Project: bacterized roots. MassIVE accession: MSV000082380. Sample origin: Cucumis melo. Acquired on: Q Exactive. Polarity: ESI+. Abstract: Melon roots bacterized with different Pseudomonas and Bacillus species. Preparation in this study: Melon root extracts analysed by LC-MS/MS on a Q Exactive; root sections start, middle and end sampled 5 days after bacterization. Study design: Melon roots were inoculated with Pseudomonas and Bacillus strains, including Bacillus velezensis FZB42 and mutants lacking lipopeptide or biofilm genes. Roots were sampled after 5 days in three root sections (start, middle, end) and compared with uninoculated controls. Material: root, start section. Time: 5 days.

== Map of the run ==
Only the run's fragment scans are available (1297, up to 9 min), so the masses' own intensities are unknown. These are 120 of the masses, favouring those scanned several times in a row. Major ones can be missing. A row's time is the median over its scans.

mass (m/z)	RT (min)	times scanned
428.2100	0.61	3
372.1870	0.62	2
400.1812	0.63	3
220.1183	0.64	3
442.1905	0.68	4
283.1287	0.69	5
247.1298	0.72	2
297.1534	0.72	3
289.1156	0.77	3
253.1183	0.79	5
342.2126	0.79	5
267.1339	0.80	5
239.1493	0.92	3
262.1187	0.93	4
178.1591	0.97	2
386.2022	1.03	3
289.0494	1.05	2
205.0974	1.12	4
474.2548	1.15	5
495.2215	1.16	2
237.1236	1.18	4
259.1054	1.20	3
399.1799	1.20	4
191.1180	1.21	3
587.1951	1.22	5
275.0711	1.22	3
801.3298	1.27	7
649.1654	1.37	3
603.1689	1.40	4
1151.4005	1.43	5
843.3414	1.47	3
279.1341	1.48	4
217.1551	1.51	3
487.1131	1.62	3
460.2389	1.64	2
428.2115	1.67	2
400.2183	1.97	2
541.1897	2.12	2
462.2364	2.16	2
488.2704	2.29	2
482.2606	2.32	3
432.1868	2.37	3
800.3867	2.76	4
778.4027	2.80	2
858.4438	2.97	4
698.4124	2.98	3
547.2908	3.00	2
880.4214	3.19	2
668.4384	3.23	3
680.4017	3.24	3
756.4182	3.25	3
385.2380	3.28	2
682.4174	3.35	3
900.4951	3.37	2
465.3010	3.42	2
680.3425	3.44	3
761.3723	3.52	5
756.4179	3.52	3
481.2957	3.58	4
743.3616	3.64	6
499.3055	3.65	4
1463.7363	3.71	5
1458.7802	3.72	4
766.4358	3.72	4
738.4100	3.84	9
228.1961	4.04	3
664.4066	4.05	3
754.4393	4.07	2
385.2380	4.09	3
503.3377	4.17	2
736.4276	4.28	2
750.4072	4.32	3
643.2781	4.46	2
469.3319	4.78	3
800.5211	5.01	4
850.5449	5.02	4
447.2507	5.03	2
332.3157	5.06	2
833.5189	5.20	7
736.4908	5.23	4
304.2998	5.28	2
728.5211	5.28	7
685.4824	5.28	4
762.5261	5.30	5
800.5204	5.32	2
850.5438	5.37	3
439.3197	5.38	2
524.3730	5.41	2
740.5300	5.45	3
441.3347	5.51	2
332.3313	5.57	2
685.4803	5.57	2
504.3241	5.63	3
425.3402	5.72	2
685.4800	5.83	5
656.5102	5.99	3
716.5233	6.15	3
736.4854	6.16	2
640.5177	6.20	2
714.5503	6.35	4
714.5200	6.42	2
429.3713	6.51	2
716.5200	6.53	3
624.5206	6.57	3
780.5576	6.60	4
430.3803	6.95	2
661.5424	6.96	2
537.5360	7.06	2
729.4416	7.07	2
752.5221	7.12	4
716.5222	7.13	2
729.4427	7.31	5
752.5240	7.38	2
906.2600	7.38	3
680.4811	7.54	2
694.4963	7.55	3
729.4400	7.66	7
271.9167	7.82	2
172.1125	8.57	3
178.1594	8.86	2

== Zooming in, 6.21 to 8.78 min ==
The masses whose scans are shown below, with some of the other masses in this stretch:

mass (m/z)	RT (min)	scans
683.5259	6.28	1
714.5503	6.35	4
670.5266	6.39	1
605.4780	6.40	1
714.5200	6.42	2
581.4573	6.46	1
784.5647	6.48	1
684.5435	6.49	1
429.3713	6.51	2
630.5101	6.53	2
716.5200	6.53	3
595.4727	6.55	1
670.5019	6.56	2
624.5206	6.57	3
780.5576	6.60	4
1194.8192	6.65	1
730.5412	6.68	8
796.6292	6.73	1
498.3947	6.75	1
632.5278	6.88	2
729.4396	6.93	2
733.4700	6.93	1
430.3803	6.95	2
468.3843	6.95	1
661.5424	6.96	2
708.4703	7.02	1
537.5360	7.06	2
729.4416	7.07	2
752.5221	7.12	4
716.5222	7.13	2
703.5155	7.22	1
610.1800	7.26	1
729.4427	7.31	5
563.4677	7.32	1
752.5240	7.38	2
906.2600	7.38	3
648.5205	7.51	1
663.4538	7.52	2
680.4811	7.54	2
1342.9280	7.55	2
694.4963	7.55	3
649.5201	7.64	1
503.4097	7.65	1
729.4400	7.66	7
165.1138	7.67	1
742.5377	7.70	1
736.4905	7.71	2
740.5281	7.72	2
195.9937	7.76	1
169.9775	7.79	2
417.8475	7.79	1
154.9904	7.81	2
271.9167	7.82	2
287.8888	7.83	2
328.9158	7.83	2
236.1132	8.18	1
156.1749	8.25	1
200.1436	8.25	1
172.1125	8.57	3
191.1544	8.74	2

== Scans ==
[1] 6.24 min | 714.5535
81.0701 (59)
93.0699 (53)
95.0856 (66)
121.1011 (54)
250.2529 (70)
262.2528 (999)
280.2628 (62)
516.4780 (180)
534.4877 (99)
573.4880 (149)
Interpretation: A weak lead: HexCer 34:2;O3, C40H75NO9, [M+H]+.
Peak assignments: 573.4880 = C37H65O4+ | 534.4877 = C34H64NO3+ | 516.4780 = C34H62NO2+ | 280.2628 = C18H34NO+ | 262.2528 = C18H32N+ | 250.2529 = C17H32N+ | 121.1011 = C9H13+ | 95.0856 = C7H11+ | 93.0699 = C7H9+ | 81.0701 = C6H9+

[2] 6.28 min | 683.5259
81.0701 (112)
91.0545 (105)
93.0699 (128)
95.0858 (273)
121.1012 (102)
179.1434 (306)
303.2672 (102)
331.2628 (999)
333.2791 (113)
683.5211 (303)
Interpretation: Tentative formulas, best first: C43H71O6+ 0.77. Top candidate: [M+H]+ of C43H70O6. Under C43H71O6+: assigned product ions: 333.2791 C22H37O2+, 331.2628 C22H35O2+, 303.2672 C21H35O+, 179.1434 C12H19O+, 121.1012 C9H13+, 95.0858 C7H11+, 93.0699 C7H9+, 91.0545 C7H7+, 81.0701 C6H9+. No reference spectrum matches.

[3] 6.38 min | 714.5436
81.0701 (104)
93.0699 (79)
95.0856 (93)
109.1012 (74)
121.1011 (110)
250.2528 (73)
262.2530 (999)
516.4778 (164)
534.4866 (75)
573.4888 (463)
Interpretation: Tentative formulas, best first: C40H77NO7P+ 0.85; C47H72NO4+ 0.12. Top candidate: [M+H]+ of C40H76NO7P. Under C40H77NO7P+: assigned product ions: 573.4888 C37H65O4+, 534.4866 C34H64NO3+, 516.4778 C34H62NO2+, 262.2530 C18H32N+, 250.2528 C17H32N+, 121.1011 C9H13+, 109.1012 C8H13+, 95.0856 C7H11+, 93.0699 C7H9+, 81.0701 C6H9+. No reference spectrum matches.

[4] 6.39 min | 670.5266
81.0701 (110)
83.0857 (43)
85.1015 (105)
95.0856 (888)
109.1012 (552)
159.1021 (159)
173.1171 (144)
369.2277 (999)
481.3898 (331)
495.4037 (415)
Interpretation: C38H72NO8+; most likely C38H68O8 as [M+NH4]+. No structure assigned.
Peak assignments: 495.4037 = C30H55O5+ | 481.3898 = C29H53O5+ | 369.2277 = C20H33O6+ | 173.1171 = C9H17O3+ | 159.1021 = C8H15O3+ | 109.1012 = C8H13+ | 95.0856 = C7H11+ | 85.1015 = C6H13+ | 83.0857 = C6H11+ | 81.0701 = C6H9+

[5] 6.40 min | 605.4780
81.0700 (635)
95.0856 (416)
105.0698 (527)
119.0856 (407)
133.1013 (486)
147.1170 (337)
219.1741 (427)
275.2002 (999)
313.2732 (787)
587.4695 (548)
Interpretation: Tentative composition C37H65O6+.
Peak assignments: 587.4695 = C37H63O5+ | 313.2732 = C19H37O3+ | 275.2002 = C18H27O2+ | 219.1741 = C15H23O+ | 147.1170 = C11H15+ | 133.1013 = C10H13+ | 119.0856 = C9H11+ | 105.0698 = C8H9+ | 95.0856 = C7H11+ | 81.0700 = C6H9+

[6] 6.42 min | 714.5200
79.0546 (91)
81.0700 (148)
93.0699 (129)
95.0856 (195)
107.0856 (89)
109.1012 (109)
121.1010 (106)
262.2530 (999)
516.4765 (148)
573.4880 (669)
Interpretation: By mass alone: 121.1010 C9H13+, 109.1012 C8H13+, 107.0856 C8H11+, 95.0856 C7H11+, 93.0699 C7H9+, 81.0700 C6H9+, 79.0546 C6H7+. No confident formula. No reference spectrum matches.

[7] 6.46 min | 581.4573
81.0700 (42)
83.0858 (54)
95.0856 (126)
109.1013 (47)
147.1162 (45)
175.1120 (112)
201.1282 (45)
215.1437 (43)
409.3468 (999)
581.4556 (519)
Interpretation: Composition C38H61O4+; not identified further. Likely class: Steroids and steroid derivatives.
Peak assignments: 581.4556 = C38H61O4+ precursor | 409.3468 = C29H45O+ | 215.1437 = C15H19O+ | 201.1282 = C14H17O+ | 175.1120 = C12H15O+ | 147.1162 = C11H15+ | 109.1013 = C8H13+ | 95.0856 = C7H11+ | 83.0858 = C6H11+ | 81.0700 = C6H9+

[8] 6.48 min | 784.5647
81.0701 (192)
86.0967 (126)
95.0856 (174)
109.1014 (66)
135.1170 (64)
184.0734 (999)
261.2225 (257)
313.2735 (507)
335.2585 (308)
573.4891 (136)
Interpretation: By mass alone: 135.1170 C10H15+, 109.1014 C8H13+, 95.0856 C7H11+, 86.0967 C5H12N+, 81.0701 C6H9+. No confident formula. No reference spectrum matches.

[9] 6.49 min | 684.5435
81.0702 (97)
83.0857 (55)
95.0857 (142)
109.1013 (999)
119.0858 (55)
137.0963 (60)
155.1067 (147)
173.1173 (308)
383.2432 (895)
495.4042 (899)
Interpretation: Tentative composition C39H74NO8+.
Peak assignments: 495.4042 = C30H55O5+ | 383.2432 = C21H35O6+ | 173.1173 = C9H17O3+ | 155.1067 = C9H15O2+ | 137.0963 = C9H13O+ | 119.0858 = C9H11+ | 109.1013 = C8H13+ | 95.0857 = C7H11+ | 83.0857 = C6H11+ | 81.0702 = C6H9+

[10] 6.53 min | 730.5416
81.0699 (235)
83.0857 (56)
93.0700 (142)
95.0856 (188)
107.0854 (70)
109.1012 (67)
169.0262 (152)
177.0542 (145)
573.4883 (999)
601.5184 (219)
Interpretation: Tentative composition C40H77NO8P+.
Peak assignments: 601.5184 = C39H69O4+ | 573.4883 = C37H65O4+ | 177.0542 = C10H9O3+ | 169.0262 = C4H10O5P+ | 109.1012 = C8H13+ | 107.0854 = C8H11+ | 95.0856 = C7H11+ | 93.0700 = C7H9+ | 83.0857 = C6H11+ | 81.0699 = C6H9+

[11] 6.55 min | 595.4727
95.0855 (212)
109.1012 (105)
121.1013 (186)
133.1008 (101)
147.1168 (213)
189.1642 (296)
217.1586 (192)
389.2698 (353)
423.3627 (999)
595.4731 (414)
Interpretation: Tentative composition C39H63O4+.
Peak assignments: 595.4731 = C39H63O4+ precursor | 423.3627 = C30H47O+ | 389.2698 = C24H37O4+ | 217.1586 = C15H21O+ | 189.1642 = C14H21+ | 147.1168 = C11H15+ | 133.1008 = C10H13+ | 121.1013 = C9H13+ | 109.1012 = C8H13+ | 95.0855 = C7H11+

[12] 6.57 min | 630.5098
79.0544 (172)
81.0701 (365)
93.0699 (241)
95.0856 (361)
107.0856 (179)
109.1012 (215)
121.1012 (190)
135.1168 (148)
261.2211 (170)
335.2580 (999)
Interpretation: diacylglycerol; DG 18:3_18:3; C39H64O5; [M+NH4]+.
Peak assignments: 335.2580 = C21H35O3+ | 261.2211 = C18H29O+ | 135.1168 = C10H15+ | 121.1012 = C9H13+ | 109.1012 = C8H13+ | 107.0856 = C8H11+ | 95.0856 = C7H11+ | 93.0699 = C7H9+ | 81.0701 = C6H9+ | 79.0544 = C6H7+

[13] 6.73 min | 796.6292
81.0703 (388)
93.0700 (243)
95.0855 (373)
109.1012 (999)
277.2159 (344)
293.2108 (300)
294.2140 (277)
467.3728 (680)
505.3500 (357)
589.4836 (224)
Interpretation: By mass alone: 109.1012 C8H13+, 95.0855 C7H11+, 93.0700 C7H9+, 81.0703 C6H9+. No confident formula. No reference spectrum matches.

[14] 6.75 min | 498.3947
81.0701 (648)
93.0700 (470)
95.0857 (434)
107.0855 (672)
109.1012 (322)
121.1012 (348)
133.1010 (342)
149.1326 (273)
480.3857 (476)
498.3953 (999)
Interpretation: Composition C32H52NO3+; not identified further.
Peak assignments: 498.3953 = C32H52NO3+ precursor | 480.3857 = C32H50NO2+ | 149.1326 = C11H17+ | 133.1010 = C10H13+ | 121.1012 = C9H13+ | 109.1012 = C8H13+ | 107.0855 = C8H11+ | 95.0857 = C7H11+ | 93.0700 = C7H9+ | 81.0701 = C6H9+

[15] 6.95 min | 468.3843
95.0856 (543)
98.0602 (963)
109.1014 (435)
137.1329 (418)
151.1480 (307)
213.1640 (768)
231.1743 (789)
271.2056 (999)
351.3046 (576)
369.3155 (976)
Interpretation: Tentative composition C31H50NO2+.
Peak assignments: 369.3155 = C26H41O+ | 351.3046 = C26H39+ | 271.2056 = C19H27O+ | 231.1743 = C16H23O+ | 213.1640 = C16H21+ | 151.1480 = C11H19+ | 137.1329 = C10H17+ | 109.1014 = C8H13+ | 98.0602 = C5H8NO+ | 95.0856 = C7H11+

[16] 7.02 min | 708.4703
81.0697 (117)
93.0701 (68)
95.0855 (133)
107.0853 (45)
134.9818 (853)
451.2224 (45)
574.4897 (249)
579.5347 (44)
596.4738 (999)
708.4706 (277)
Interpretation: By mass alone: 95.0855 C7H11+, 93.0701 C7H9+, 81.0697 C6H9+. No confident formula. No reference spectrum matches.

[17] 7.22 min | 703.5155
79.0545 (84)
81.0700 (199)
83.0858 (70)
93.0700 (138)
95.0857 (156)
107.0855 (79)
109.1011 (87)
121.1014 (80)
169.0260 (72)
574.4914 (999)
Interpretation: By mass alone: 121.1014 C9H13+, 109.1011 C8H13+, 107.0855 C8H11+, 95.0857 C7H11+, 93.0700 C7H9+, 83.0858 C6H11+, 81.0700 C6H9+, 79.0545 C6H7+. No confident formula. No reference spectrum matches.

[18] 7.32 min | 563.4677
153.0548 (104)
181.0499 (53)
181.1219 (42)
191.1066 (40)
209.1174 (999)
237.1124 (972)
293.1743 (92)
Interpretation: Composition C35H63O5+; not identified further.
Peak assignments: 293.1743 = C17H25O4+ | 237.1124 = C13H17O4+ | 209.1174 = C12H17O3+ | 191.1066 = C12H15O2+ | 181.1219 = C11H17O2+ | 181.0499 = C9H9O4+ | 153.0548 = C8H9O3+

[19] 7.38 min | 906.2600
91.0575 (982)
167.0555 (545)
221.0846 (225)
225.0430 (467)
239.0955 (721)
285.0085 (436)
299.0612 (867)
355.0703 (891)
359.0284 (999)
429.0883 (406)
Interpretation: Reads as siloxane background ion.

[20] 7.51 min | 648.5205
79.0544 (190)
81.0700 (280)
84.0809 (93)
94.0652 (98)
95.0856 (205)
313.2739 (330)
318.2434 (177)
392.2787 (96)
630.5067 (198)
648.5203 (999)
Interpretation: Tentative composition C39H70NO6+.
Peak assignments: 648.5203 = C39H70NO6+ precursor | 630.5067 = C39H68NO5+ | 392.2787 = C23H38NO4+ | 318.2434 = C20H32NO2+ | 313.2739 = C19H37O3+ | 95.0856 = C7H11+ | 94.0652 = C6H8N+ | 84.0809 = C5H10N+ | 81.0700 = C6H9+ | 79.0544 = C6H7+

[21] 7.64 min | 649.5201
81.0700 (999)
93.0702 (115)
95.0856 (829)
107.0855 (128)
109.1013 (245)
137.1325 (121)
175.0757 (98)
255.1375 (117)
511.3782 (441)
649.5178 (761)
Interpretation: Tentative composition C43H69O4+.
Peak assignments: 649.5178 = C43H69O4+ precursor | 511.3782 = C33H51O4+ | 255.1375 = C17H19O2+ | 175.0757 = C11H11O2+ | 137.1325 = C10H17+ | 109.1013 = C8H13+ | 107.0855 = C8H11+ | 95.0856 = C7H11+ | 93.0702 = C7H9+ | 81.0700 = C6H9+

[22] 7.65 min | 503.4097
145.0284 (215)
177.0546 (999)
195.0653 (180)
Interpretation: Composition C32H55O4+; not identified further.
Peak assignments: 195.0653 = C10H11O4+ | 177.0546 = C10H9O3+ | 145.0284 = C9H5O2+

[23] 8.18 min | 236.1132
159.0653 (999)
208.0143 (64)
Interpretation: Tentatively triacetin, CC(=O)OCC(COC(C)=O)OC(C)=O (C9H14O6, [M+NH4]+).
Peak assignments: 159.0653 = C7H11O4+
Structure candidates for C9H14O6 [M+NH4]+, most likely first: triacetin, CC(=O)OCC(COC(C)=O)OC(C)=O, p=0.56 | none of these, p=0.44

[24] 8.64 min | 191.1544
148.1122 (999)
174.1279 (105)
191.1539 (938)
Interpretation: C12H19N2+; most likely C12H18N2 as [M+H]+. No structure assigned.
Peak assignments: 191.1539 = C12H19N2+ precursor | 174.1279 = C12H16N+ | 148.1122 = C10H14N+

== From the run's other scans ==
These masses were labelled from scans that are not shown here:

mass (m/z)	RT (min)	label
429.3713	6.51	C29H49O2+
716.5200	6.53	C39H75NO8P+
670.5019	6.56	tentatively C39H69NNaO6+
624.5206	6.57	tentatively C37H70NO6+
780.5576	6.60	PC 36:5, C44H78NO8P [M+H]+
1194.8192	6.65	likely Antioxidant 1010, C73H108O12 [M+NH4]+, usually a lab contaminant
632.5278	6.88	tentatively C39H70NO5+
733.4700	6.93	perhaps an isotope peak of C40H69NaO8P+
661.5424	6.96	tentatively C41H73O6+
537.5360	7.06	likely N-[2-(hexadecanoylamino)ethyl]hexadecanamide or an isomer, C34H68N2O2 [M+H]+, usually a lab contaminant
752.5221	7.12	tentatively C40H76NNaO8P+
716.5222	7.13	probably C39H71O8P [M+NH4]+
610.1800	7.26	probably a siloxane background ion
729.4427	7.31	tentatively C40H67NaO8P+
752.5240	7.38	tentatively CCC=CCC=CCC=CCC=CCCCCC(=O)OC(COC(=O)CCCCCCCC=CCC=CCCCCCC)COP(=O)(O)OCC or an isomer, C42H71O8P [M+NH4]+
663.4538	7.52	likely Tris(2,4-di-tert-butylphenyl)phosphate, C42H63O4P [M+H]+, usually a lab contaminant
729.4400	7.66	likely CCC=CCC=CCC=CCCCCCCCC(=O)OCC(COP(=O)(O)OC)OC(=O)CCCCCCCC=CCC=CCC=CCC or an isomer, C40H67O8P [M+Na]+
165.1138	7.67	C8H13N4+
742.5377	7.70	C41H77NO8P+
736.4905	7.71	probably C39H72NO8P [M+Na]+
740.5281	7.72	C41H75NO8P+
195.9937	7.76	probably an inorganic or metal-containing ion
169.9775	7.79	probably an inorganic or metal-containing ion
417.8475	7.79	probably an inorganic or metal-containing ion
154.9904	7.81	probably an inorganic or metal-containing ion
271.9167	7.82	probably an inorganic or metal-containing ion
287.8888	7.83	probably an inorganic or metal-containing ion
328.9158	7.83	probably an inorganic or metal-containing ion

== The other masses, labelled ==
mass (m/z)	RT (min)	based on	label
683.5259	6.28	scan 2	unassigned
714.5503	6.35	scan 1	tentatively HexCer 34:2;O3, C40H75NO9 [M+H]+
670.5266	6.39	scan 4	probably C38H68O8 [M+NH4]+
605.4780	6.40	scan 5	tentatively C37H65O6+
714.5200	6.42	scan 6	unassigned
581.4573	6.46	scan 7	C38H61O4+
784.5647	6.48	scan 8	unassigned
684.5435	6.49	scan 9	tentatively C39H74NO8+
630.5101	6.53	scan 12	DG 18:3_18:3, C39H64O5 [M+NH4]+
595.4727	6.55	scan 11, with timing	probably [M+H-H2O]+ of the molecule that gives 630.5101 (DG 18:3_18:3)
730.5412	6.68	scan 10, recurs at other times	tentatively C40H77NO8P+ (perhaps background, or a peak's tail)
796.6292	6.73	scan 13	unassigned
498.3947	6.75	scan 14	C32H52NO3+
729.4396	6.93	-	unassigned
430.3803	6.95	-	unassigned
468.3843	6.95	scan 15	tentatively C31H50NO2+
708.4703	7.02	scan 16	unassigned
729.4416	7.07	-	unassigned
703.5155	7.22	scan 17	unassigned
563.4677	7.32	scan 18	C35H63O5+
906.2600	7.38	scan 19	probably a siloxane background ion
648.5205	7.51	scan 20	tentatively C39H70NO6+
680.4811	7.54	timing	probably [M+NH4]+ of the molecule that gives 663.4538 (likely Tris(2,4-di-tert-butylphenyl)phosphate), usually a lab contaminant
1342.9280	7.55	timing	probably [2M+NH4]+ of the molecule that gives 663.4538 (likely Tris(2,4-di-tert-butylphenyl)phosphate), usually a lab contaminant
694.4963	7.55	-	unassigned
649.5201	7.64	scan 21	tentatively C43H69O4+
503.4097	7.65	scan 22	C32H55O4+
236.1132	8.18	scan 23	tentatively triacetin, C9H14O6 [M+NH4]+
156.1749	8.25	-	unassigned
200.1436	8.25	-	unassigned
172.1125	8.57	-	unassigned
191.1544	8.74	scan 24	probably C12H18N2 [M+H]+

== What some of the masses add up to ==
- At 6.53 min, 2 masses probably come from one molecule, DG 18:3_18:3 (C39H64O5): 630.5101 [M+NH4]+ and 595.4727 [M+H-H2O]+.
- At 7.52 min, 3 masses probably come from one molecule, likely Tris(2,4-di-tert-butylphenyl)phosphate (C42H63O4P), usually a lab contaminant: 663.4538 [M+H]+, 680.4811 [M+NH4]+ and 1342.9280 [2M+NH4]+.